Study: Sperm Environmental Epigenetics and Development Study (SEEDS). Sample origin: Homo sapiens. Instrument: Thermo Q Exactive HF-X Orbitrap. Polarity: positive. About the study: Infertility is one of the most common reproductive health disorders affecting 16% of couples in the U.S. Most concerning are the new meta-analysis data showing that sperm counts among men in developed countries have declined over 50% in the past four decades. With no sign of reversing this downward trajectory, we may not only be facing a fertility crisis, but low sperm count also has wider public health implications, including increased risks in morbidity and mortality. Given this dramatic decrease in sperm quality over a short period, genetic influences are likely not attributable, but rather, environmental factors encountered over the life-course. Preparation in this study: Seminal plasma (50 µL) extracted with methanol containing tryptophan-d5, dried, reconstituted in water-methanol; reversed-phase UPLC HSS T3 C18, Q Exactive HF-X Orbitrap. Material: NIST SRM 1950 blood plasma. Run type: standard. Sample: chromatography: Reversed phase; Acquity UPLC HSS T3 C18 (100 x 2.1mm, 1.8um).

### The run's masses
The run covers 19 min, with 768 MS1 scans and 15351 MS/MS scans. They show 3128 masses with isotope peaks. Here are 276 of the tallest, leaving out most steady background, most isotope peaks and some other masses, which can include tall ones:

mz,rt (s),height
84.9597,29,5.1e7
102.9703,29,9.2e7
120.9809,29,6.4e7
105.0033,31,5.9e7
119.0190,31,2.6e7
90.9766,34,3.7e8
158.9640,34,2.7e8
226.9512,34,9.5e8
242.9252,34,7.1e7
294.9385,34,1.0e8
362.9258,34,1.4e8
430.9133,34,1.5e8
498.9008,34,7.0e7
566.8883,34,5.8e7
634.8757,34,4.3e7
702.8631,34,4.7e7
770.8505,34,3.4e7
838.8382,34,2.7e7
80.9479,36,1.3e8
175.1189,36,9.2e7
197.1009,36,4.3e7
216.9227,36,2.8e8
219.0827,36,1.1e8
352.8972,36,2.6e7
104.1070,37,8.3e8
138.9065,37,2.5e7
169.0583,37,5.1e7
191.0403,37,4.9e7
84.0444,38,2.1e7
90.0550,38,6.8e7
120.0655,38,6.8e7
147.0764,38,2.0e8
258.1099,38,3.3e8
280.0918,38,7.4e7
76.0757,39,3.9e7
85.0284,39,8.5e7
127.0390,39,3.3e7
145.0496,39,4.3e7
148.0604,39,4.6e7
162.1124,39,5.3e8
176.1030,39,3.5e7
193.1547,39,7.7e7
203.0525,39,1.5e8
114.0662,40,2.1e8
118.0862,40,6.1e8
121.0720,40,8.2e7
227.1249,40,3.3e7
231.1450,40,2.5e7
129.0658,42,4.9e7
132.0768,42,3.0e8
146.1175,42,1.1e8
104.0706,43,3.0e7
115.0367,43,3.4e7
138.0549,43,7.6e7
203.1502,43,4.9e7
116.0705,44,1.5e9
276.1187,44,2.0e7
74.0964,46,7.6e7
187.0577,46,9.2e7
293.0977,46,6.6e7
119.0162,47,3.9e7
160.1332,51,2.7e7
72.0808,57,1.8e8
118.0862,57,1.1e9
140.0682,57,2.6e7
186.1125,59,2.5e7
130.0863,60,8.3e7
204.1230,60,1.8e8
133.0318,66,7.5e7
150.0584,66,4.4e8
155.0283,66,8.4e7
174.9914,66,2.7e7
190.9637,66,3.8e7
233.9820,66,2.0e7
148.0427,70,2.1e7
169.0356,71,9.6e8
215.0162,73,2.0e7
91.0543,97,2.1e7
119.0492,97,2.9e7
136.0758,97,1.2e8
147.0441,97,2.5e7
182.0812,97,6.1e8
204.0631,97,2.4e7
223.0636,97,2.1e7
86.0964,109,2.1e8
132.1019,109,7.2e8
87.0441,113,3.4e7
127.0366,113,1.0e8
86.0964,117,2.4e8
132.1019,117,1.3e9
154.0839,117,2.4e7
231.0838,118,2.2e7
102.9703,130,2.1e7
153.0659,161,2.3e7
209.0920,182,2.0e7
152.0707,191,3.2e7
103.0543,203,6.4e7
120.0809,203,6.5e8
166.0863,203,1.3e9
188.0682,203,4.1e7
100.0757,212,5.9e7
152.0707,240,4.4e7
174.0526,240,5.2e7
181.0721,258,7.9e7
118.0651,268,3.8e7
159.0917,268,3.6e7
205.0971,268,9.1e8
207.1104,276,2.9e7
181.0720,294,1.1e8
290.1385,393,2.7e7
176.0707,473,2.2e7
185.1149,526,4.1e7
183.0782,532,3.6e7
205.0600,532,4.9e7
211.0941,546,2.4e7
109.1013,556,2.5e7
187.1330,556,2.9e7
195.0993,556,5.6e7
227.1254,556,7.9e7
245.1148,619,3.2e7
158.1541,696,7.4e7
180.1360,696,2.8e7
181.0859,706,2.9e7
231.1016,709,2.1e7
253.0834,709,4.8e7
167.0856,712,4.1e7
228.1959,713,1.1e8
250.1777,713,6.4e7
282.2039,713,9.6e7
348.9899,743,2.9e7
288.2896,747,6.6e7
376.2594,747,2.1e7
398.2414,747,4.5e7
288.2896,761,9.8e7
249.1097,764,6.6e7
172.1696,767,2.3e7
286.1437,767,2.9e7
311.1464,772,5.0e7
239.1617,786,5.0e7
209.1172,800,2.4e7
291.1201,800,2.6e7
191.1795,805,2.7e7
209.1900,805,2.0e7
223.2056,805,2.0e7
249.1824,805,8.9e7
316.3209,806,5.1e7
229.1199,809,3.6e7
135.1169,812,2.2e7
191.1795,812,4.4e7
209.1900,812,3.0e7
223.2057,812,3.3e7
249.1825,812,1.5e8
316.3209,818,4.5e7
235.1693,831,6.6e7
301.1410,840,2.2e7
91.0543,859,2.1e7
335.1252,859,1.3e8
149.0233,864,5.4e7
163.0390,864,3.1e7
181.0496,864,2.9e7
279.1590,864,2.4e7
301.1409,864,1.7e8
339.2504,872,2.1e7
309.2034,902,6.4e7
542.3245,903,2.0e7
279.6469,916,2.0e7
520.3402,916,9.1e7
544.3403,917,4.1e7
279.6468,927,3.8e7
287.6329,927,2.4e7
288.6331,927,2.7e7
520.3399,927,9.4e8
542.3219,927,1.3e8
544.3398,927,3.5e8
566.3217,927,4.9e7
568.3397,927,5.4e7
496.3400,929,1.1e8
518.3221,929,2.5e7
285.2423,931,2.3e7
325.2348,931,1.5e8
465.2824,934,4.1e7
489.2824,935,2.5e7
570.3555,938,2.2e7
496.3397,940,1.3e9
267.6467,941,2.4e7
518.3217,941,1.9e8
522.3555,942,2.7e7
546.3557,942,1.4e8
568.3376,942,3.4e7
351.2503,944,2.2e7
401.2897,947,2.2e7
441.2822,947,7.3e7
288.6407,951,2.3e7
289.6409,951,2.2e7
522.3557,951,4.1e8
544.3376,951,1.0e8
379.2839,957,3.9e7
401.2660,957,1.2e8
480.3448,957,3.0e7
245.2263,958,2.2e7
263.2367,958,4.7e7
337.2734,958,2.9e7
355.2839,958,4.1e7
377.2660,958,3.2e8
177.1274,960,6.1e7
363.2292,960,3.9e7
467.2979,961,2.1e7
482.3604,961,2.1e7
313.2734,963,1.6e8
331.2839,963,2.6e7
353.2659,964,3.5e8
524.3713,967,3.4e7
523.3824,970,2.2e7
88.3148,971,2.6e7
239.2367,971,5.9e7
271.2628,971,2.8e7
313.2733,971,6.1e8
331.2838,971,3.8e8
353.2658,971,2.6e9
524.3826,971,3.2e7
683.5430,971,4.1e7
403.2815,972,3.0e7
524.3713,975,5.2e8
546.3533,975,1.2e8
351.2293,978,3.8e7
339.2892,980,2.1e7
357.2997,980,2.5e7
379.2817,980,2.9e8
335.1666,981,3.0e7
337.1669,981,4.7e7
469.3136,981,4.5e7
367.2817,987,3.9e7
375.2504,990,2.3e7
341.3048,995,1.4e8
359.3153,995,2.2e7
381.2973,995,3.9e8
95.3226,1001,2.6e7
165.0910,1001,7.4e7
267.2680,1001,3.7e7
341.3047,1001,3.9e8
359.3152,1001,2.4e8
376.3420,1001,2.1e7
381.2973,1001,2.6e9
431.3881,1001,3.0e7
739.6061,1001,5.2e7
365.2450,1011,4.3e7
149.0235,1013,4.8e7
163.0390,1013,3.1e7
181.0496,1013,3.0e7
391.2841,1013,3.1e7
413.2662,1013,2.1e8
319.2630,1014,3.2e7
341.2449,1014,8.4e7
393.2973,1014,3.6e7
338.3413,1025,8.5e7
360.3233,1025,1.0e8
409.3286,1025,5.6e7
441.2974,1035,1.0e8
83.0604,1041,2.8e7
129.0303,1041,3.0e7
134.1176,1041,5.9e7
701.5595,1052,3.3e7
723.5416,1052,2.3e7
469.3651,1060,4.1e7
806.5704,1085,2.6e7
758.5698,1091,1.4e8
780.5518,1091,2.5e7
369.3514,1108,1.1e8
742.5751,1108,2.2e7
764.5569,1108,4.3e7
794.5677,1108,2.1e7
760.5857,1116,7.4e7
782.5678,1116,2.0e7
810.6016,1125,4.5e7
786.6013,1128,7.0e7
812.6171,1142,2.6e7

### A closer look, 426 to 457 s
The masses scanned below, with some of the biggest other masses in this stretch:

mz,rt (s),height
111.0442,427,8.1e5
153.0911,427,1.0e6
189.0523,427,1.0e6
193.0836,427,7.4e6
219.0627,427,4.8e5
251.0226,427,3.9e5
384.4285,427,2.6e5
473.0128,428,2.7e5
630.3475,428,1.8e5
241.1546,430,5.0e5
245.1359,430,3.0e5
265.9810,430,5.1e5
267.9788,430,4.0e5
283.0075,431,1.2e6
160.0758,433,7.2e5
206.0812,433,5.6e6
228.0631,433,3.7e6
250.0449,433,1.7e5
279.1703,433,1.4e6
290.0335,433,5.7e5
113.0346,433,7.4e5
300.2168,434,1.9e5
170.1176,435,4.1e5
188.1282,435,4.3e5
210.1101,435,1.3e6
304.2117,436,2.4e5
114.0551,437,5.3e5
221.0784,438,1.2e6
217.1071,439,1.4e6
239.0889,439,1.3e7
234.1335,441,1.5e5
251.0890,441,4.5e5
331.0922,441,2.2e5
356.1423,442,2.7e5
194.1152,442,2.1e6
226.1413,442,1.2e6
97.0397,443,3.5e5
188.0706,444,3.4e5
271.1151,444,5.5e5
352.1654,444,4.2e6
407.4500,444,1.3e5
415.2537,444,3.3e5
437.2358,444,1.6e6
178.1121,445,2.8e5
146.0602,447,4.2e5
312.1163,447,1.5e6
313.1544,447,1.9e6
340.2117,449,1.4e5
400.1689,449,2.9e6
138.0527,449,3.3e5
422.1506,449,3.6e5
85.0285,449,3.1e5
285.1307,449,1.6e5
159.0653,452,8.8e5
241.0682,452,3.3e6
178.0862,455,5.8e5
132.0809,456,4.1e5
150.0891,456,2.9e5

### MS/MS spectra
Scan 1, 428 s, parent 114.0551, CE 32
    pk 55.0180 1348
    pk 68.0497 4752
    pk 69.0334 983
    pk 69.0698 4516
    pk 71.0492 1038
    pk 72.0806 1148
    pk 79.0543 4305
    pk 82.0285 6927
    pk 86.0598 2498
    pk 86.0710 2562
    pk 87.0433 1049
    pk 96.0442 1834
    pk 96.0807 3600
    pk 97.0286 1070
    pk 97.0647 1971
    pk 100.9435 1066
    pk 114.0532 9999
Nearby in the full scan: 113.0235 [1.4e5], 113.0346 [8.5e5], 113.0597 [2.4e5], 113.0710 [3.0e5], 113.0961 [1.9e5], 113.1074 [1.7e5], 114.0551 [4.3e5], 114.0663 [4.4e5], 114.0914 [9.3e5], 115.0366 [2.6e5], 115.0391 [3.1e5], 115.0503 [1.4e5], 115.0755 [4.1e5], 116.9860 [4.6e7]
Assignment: C5H8NO2+; most likely C5H7NO2 as [M+H]+. No structure assigned.
Ranked candidates for C5H7NO2 [M+H]+:
N-Methylsuccinimide, CN1C(=O)CCC1=O 12%
not listed 88%
Peak formulas, by exact mass:
97.0286 = C5H5O2+ loss of NH3
96.0442 = C5H6NO+ loss of H2O
87.0433 = C4H7O2+ loss of HCN
86.0598 = C4H8NO+ loss of CO
82.0285 = C4H4NO+ loss of CH4O
71.0492 = C4H7O+ loss of HNCO
69.0334 = C4H5O+ loss of CH3NO
68.0497 = C4H6N+ loss of CH2O2
55.0180 = C3H3O+ loss of C2H5NO

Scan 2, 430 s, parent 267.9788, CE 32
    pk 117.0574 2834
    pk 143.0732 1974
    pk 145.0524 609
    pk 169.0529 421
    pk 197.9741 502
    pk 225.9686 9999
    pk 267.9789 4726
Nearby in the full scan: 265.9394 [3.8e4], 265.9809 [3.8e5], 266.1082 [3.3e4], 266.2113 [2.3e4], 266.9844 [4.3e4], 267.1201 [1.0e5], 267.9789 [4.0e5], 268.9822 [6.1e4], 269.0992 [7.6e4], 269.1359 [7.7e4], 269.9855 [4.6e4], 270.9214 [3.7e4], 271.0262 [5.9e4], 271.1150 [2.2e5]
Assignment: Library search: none. Formula candidates: C5H7N3O6PS+ 0.18. Neutral losses: C2H2O to 225.9686.

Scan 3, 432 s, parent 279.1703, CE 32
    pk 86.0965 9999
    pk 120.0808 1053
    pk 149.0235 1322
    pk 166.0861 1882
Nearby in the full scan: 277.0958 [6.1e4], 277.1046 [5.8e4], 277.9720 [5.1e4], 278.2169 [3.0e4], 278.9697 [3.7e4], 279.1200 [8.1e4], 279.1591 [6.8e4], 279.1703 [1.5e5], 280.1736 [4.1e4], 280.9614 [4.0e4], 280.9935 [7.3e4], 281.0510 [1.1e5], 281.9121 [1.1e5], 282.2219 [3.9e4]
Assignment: [M+H]+ of H-Leu-Phe-OH (C15H22N2O3); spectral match. CC(C)CC(N)C(=O)NC(Cc1ccccc1)C(=O)O A positional isomer or stereoisomer could give the same spectrum. (Organic acids and derivatives / Carboxylic acids and derivatives).
Peak formulas, by exact mass:
166.0861 = C9H12NO2+
149.0235 = C8H5O3+
120.0808 = C8H10N+
86.0965 = C5H12N+

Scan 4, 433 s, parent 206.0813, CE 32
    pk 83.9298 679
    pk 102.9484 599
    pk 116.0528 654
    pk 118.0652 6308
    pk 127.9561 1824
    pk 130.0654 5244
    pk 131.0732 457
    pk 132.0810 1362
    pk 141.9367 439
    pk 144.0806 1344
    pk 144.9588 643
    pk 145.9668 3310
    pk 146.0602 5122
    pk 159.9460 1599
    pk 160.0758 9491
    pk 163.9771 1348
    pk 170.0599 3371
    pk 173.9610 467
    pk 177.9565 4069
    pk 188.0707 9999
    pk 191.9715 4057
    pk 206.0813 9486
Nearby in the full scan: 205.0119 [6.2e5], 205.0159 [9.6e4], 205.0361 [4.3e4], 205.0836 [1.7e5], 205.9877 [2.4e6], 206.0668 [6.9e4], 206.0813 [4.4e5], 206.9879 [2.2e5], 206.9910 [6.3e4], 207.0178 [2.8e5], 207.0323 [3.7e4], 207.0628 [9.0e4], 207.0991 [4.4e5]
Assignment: Tentative: Indolelactic acid (C11H11NO3, [M+H]+), c1ccc2c(CC(O)C(=O)O)c[nH]c2c1, or a close isomer. Belongs to Organoheterocyclic compounds > Indoles and derivatives.
Peak formulas, by exact mass:
206.0813 = C11H12NO3+ precursor
188.0707 = C11H10NO2+ loss of H2O
170.0599 = C11H8NO+ loss of 2 H2O
160.0758 = C10H10NO+ loss of CH2O2
146.0602 = C9H8NO+ loss of C2H4O2
144.0806 = C10H10N+ loss of CH2O3
132.0810 = C9H10N+ loss of C2H2O3
130.0654 = C9H8N+ loss of C2H4O3
118.0652 = C8H8N+ loss of C3H4O3

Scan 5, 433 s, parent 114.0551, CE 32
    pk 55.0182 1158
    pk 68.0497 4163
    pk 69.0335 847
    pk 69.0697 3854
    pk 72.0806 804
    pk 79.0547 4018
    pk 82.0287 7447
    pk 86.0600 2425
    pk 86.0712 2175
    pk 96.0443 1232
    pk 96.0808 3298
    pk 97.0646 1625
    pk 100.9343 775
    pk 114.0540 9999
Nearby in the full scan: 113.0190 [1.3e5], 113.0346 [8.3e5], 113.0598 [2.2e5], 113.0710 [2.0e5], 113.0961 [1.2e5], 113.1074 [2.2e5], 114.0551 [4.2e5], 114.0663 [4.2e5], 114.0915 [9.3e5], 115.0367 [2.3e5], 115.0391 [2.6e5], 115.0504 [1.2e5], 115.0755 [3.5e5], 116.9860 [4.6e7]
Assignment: C5H8NO2+; most likely C5H7NO2 as [M+H]+. No structure assigned.
Ranked candidates for C5H7NO2 [M+H]+:
N-Methylsuccinimide, CN1C(=O)CCC1=O 12%
not listed 88%
Peak formulas, by exact mass:
114.0540 = C5H8NO2+ precursor
96.0443 = C5H6NO+ loss of H2O
86.0600 = C4H8NO+ loss of CO
82.0287 = C4H4NO+ loss of CH4O
69.0335 = C4H5O+ loss of CH3NO
68.0497 = C4H6N+ loss of CH2O2
55.0182 = C3H3O+ loss of C2H5NO

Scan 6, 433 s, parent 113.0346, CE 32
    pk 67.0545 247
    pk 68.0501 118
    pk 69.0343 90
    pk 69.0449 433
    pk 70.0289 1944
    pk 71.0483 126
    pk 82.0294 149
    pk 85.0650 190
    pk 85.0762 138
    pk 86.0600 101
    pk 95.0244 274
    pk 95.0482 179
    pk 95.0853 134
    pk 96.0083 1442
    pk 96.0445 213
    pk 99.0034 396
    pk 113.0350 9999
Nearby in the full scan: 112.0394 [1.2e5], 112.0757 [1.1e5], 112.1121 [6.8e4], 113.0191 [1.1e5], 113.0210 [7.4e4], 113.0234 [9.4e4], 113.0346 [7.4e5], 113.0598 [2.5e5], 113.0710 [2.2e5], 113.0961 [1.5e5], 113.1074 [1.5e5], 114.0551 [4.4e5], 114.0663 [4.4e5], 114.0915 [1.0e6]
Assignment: C4H5N2O2+; most likely C4H4N2O2 as [M+H]+. No structure assigned. Class: Diazines.
Ranked candidates for C4H4N2O2 [M+H]+:
Uracil, O=c1cc[nH]c(=O)[nH]1 48%
not listed 52%
Peak formulas, by exact mass:
113.0350 = C4H5N2O2+ precursor
96.0083 = C4H2NO2+ loss of NH3
95.0244 = C4H3N2O+ loss of H2O
70.0289 = C3H4NO+ loss of HNCO
69.0449 = C3H5N2+ loss of CO2

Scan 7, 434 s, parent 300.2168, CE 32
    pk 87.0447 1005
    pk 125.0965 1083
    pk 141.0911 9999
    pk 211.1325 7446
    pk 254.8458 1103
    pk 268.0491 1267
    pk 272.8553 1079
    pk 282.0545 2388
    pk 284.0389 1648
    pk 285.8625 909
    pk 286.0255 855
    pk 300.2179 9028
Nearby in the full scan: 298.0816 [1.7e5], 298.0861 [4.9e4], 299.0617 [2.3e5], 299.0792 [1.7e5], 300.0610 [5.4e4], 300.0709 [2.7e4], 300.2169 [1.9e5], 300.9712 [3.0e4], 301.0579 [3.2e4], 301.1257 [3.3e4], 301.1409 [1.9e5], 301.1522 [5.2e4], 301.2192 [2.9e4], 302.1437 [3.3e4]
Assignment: The ion is C16H30NO4+.
Peak formulas, by exact mass:
300.2179 = C16H30NO4+ precursor
211.1325 = C12H19O3+ loss of C4H11NO
141.0911 = C8H13O2+
125.0965 = C8H13O+
87.0447 = C4H7O2+

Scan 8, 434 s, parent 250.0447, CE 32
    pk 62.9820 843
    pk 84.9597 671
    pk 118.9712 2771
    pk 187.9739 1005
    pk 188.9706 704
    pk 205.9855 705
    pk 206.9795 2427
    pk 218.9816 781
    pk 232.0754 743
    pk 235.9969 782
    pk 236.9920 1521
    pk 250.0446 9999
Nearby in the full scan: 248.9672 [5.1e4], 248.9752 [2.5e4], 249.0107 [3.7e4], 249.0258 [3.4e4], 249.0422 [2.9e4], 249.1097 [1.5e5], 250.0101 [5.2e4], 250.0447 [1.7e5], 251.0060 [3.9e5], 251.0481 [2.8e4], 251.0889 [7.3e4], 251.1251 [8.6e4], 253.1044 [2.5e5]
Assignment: Elutes with scan 4, and together they fit one molecule, C11H11NO3, as [M+H]+ there and [M+2Na-H]+ here. Going by this scan only: Likely inorganic or metal-containing ion.

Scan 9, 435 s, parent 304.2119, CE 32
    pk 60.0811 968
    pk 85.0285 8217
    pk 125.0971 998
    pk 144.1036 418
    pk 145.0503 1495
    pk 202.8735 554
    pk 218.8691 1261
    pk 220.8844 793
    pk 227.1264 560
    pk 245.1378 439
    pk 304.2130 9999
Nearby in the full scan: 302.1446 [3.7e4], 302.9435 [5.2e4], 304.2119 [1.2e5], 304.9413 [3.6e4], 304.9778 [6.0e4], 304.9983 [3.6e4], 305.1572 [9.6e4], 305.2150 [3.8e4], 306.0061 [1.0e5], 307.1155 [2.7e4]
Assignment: Lipid: CAR 8:0;O (C15H29NO5, [M+H]+).
Peak formulas, by exact mass:
304.2130 = C15H30NO5+ precursor
245.1378 = C12H21O5+ loss of C3H9N
145.0503 = C6H9O4+
125.0971 = C8H13O+
85.0285 = C4H5O2+
60.0811 = C3H10N+

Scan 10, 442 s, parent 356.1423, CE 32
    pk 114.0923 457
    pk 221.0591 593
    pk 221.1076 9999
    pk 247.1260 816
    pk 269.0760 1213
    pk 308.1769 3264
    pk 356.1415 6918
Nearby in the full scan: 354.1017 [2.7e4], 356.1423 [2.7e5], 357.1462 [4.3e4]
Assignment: C19H22N3O2S+; most likely C19H21N3O2S as [M+H]+. No structure assigned. Class: Benzothiazepines.
Ranked candidates for C19H21N3O2S [M+H]+:
O=S1c2ccccc2N=C(N2CCN(CCO)CC2)c2ccccc21 (in silico) 22%
not listed 78%
Peak formulas, by exact mass:
356.1415 = C19H22N3O2S+ precursor
308.1769 = C19H22N3O+ loss of OS
247.1260 = C14H19N2S+
221.1076 = C15H13N2+
221.0591 = C15H9O2+
114.0923 = C6H12NO+

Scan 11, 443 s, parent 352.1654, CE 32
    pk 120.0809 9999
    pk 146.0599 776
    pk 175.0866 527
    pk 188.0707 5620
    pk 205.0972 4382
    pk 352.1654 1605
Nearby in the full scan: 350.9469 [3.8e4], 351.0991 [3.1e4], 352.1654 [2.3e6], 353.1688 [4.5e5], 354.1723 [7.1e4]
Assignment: H-phe-trp-oh, C20H21N3O3, [M+H]+, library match (level 2). SMILES NC(Cc1ccccc1)C(=O)NC(Cc1c[nH]c2ccccc12)C(=O)O Isomers are not excluded.
Peak formulas, by exact mass:
352.1654 = C20H22N3O3+ precursor
205.0972 = C11H13N2O2+ (*NC(Cc1c[nH]c2ccccc12)C(=O)O)
188.0707 = C11H10NO2+ (*C(Cc1c[nH]c2ccccc12)C(=O)O)
175.0866 = C10H11N2O+
146.0599 = C9H8NO+
120.0809 = C8H10N+ phenylalanine immonium

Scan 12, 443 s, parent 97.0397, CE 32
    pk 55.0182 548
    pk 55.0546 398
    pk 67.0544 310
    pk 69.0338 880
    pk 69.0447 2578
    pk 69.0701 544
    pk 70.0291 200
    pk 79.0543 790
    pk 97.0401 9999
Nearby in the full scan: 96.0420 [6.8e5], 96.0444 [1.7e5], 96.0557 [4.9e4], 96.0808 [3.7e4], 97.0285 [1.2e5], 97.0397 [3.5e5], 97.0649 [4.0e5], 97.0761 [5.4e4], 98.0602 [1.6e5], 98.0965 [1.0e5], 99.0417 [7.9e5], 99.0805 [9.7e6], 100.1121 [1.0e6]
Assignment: C4H5N2O+; most likely C4H4N2O as [M+H]+. No structure assigned.
Ranked candidates for C4H4N2O [M+H]+:
1H-imidazole-5-carbaldehyde, O=Cc1cnc[nH]1 46%
not listed 54%
Peak formulas, by exact mass:
97.0401 = C4H5N2O+ precursor
70.0291 = C3H4NO+ loss of HCN
69.0447 = C3H5N2+ loss of CO
55.0182 = C3H3O+ loss of CH2N2

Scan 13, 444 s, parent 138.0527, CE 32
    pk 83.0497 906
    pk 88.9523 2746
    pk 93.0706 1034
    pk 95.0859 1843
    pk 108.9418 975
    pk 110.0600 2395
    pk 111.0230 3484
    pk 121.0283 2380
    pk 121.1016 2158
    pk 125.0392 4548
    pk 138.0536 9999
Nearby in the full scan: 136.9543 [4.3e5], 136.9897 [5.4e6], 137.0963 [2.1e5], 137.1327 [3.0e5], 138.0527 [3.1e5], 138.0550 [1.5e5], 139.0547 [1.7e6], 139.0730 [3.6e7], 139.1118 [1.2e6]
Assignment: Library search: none. Formula: undetermined. Fragments with one fitting formula: 83.0497 C5H7O+. The spectrum may be mixed.

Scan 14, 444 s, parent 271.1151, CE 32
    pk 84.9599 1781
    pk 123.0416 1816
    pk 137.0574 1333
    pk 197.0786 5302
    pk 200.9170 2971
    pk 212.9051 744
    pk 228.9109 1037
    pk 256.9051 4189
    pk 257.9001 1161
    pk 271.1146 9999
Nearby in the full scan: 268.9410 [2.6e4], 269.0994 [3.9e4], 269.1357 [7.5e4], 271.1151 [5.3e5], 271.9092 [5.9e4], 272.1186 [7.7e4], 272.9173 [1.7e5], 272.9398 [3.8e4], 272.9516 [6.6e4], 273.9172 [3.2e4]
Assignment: Ion formula probably C11H20NaO6+. This spectrum alone may not be enough to confirm it.

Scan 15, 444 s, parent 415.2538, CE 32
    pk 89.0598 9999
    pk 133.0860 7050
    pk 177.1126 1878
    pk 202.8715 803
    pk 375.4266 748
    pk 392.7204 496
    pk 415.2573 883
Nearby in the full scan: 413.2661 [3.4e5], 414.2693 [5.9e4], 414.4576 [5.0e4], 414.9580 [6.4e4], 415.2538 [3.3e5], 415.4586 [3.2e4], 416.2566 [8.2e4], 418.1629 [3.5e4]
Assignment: Best structure, with high confidence: Nonaethylene glycol, OCCOCCOCCOCCOCCOCCOCCOCCOCCO (C18H38O10, [M+H]+). Class: Organooxygen compounds.
Ranked candidates for C18H38O10 [M+H]+:
Nonaethylene glycol, OCCOCCOCCOCCOCCOCCOCCOCCOCCO 91%
not listed 9%
Peak formulas, by exact mass:
415.2573 = C18H39O10+ precursor
177.1126 = C8H17O4+ (*CCOCCOCCOCCO)
133.0860 = C6H13O3+ (*CCOCCOCCO)
89.0598 = C4H9O2+ (*CCOCCO)

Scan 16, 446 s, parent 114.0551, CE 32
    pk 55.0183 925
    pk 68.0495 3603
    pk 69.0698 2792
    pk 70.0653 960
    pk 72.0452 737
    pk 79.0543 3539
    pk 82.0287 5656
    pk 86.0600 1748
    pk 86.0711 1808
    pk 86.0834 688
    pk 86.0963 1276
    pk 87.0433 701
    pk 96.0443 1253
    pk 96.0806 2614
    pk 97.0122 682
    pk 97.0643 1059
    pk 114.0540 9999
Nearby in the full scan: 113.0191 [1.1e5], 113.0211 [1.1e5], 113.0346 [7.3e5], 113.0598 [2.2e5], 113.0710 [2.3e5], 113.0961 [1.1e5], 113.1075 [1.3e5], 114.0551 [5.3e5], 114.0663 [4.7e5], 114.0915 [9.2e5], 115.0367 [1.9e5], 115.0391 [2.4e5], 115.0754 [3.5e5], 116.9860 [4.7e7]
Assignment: C5H8NO2+; most likely C5H7NO2 as [M+H]+. No structure assigned.
Ranked candidates for C5H7NO2 [M+H]+:
N-Methylsuccinimide, CN1C(=O)CCC1=O 12%
not listed 88%
Peak formulas, by exact mass:
114.0540 = C5H8NO2+ precursor
96.0443 = C5H6NO+ loss of H2O
87.0433 = C4H7O2+ loss of HCN
86.0600 = C4H8NO+ loss of CO
82.0287 = C4H4NO+ loss of CH4O
72.0452 = C3H6NO+ loss of C2H2O
70.0653 = C4H8N+ loss of CO2
68.0495 = C4H6N+ loss of CH2O2
55.0183 = C3H3O+ loss of C2H5NO

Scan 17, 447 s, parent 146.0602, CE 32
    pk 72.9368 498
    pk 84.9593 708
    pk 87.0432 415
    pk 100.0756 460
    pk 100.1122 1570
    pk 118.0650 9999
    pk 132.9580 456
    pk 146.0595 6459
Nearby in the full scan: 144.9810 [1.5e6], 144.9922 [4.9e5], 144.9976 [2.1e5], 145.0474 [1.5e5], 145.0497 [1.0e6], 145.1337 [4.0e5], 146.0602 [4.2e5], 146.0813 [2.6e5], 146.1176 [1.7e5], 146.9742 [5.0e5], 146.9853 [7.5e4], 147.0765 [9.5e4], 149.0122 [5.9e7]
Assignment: The ion is C9H8NO+.
Peak formulas, by exact mass:
146.0595 = C9H8NO+ precursor
118.0650 = C8H8N+ loss of CO

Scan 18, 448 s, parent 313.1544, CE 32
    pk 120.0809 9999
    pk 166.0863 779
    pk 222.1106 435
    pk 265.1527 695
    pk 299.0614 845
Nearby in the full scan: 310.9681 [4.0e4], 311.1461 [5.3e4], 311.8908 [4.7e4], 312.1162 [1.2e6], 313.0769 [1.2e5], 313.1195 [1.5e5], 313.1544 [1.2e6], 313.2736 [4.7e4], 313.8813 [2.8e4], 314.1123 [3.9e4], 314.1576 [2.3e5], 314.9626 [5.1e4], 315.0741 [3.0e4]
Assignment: Phe-Phe, NC(Cc1ccccc1)C(=O)NC(Cc1ccccc1)C(=O)O or a close isomer (C18H20N2O3, [M+H]+). Class: Carboxylic acids and derivatives.
Peak formulas, by exact mass:
166.0863 = C9H12NO2+
120.0809 = C8H10N+

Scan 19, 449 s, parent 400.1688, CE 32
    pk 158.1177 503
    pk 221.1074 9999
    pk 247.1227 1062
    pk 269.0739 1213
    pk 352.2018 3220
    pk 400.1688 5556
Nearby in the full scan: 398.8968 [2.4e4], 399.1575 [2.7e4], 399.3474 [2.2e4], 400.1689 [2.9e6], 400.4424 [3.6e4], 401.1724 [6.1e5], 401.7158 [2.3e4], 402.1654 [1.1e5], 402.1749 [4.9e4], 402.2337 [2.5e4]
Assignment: [M+H]+, C21H25N3O3S, [O-][S+]1c2ccccc2N=C(N2CCN(CCOCCO)CC2)c2ccccc21, Quetiapine Sulfoxide [level 2] Stereochemistry is not determined.
Peak formulas, by exact mass:
400.1688 = C21H26N3O3S+ precursor
352.2018 = C21H26N3O2+ loss of OS
269.0739 = C15H13N2OS+
247.1227 = C17H15N2+
221.1074 = C15H13N2+
158.1177 = C8H16NO2+

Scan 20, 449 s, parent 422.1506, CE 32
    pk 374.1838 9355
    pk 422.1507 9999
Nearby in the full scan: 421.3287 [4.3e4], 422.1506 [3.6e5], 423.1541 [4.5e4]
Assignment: Best structure, with high confidence: Quetiapine Sulfoxide, [O-][S+]1c2ccccc2N=C(N2CCN(CCOCCO)CC2)c2ccccc21 (C21H25N3O3S, [M+Na]+). Class: Benzothiazepines. This ion alone may not settle the call.
Peak formulas, by exact mass:
422.1507 = C21H25N3NaO3S+ precursor
374.1838 = C21H25N3NaO2+ loss of OS

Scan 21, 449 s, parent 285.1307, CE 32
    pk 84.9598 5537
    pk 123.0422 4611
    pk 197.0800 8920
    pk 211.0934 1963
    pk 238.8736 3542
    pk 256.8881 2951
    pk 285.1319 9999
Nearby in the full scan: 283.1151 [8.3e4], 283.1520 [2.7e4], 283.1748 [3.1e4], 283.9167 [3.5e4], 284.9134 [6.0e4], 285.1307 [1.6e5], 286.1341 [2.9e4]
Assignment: Ion formula probably C12H22NaO6+. A better scan would help confirm this.
Peak formulas, by exact mass:
285.1319 = C12H22NaO6+ precursor
211.0934 = C9H16NaO4+ loss of C3H6O2
197.0800 = C10H13O4+
123.0422 = C5H8NaO2+

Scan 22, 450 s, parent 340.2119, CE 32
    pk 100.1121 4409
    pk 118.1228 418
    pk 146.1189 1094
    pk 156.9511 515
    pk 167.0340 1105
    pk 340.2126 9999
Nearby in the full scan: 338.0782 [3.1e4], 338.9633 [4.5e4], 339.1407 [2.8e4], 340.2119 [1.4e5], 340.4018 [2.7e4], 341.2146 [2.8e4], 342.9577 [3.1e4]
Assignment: The ion is C18H30NO5+.
Peak formulas, by exact mass:
340.2126 = C18H30NO5+ precursor
167.0340 = C8H7O4+
118.1228 = C6H16NO+
100.1121 = C6H14N+

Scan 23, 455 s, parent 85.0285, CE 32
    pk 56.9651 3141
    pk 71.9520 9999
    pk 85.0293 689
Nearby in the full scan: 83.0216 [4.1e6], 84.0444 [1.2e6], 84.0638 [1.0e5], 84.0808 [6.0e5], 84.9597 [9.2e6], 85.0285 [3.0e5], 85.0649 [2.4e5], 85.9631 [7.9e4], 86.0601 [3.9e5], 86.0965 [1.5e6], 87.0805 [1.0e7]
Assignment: The ion is C4H5O2+. This ion alone may not settle the call. The spectrum may be mixed.

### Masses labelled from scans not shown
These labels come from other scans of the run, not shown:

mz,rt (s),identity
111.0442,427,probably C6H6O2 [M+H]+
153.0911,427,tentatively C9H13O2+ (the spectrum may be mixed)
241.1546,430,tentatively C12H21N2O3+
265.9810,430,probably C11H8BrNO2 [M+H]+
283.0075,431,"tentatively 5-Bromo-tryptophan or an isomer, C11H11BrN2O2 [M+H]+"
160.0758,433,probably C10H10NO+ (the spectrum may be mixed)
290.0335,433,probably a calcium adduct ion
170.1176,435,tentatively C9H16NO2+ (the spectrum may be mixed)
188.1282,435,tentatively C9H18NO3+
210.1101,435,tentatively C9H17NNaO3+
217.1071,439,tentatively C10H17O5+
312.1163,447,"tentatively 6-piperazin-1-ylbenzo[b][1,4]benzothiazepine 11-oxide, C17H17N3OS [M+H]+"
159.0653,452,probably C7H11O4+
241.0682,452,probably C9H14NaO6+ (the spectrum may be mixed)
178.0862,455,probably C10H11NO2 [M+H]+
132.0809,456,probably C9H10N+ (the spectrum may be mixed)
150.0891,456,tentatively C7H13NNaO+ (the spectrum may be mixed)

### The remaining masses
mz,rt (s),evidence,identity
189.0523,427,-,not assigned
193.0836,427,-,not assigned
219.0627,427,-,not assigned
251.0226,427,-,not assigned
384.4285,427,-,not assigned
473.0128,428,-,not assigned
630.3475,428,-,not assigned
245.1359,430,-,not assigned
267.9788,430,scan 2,not assigned
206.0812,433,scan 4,"tentatively Indolelactic acid or an isomer, C11H11NO3 [M+H]+"
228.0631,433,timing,probably [M+Na]+ of the molecule that gives 206.0812 (tentatively Indolelactic acid or an isomer)
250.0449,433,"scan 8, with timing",probably [M+2Na-H]+ of the molecule that gives 206.0812 (tentatively Indolelactic acid or an isomer)
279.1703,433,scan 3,"putatively H-Leu-Phe-OH or an isomer, C15H22N2O3 [M+H]+"
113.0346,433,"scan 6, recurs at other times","probably C4H4N2O2 [M+H]+ (perhaps background, or a peak's tail)"
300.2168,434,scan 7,C16H30NO4+
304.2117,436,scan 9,"CAR 8:0;O, C15H29NO5 [M+H]+"
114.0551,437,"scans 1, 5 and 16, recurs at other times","probably C5H7NO2 [M+H]+ (perhaps background, or a peak's tail)"
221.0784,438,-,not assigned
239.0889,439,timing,probably [M+Na]+ of the molecule that gives 217.1071 (tentatively C10H16O5)
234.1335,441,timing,probably [M+NH4]+ of the molecule that gives 217.1071 (tentatively C10H16O5)
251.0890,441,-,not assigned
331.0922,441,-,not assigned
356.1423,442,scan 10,probably C19H21N3O2S [M+H]+
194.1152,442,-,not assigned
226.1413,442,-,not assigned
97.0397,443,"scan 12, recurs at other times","probably C4H4N2O [M+H]+ (perhaps background, or a peak's tail)"
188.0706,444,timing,probably an in-source fragment of the molecule that gives 352.1654 (putatively H-phe-trp-oh)
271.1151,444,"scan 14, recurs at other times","tentatively C11H20NaO6+ (perhaps background, or a peak's tail)"
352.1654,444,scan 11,"putatively H-phe-trp-oh, C20H21N3O3 [M+H]+"
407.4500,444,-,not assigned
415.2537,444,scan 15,"Nonaethylene glycol, C18H38O10 [M+H]+, usually a lab contaminant"
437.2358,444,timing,"probably [M+Na]+ of the molecule that gives 415.2537 (Nonaethylene glycol), usually a lab contaminant"
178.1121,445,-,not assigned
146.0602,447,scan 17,C9H8NO+
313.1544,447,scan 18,"Phe-Phe or an isomer, C18H20N2O3 [M+H]+"
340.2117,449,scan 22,C18H30NO5+
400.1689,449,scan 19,"putatively Quetiapine Sulfoxide, C21H25N3O3S [M+H]+"
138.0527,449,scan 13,not assigned
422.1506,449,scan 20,"likely Quetiapine Sulfoxide, C21H25N3O3S [M+Na]+"
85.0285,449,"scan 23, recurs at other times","probably C4H5O2+ (the spectrum may be mixed) (perhaps background, or a peak's tail)"
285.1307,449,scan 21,tentatively C12H22NaO6+

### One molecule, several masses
- At 433 s, 3 masses probably come from one molecule, tentatively Indolelactic acid or an isomer (C11H11NO3): 206.0812 [M+H]+, 228.0631 [M+Na]+ and 250.0449 [M+2Na-H]+.
- At 439 s, 3 masses probably come from one molecule, C10H16O5: 217.1071 [M+H]+, 239.0889 [M+Na]+ and 234.1335 [M+NH4]+.
- At 444 s, 2 masses probably come from one molecule, putatively H-phe-trp-oh (C20H21N3O3): 352.1654 [M+H]+ and 188.0706 fragment.
- At 444 s, 2 masses probably come from one molecule, Nonaethylene glycol (C18H38O10), usually a lab contaminant: 415.2537 [M+H]+ and 437.2358 [M+Na]+.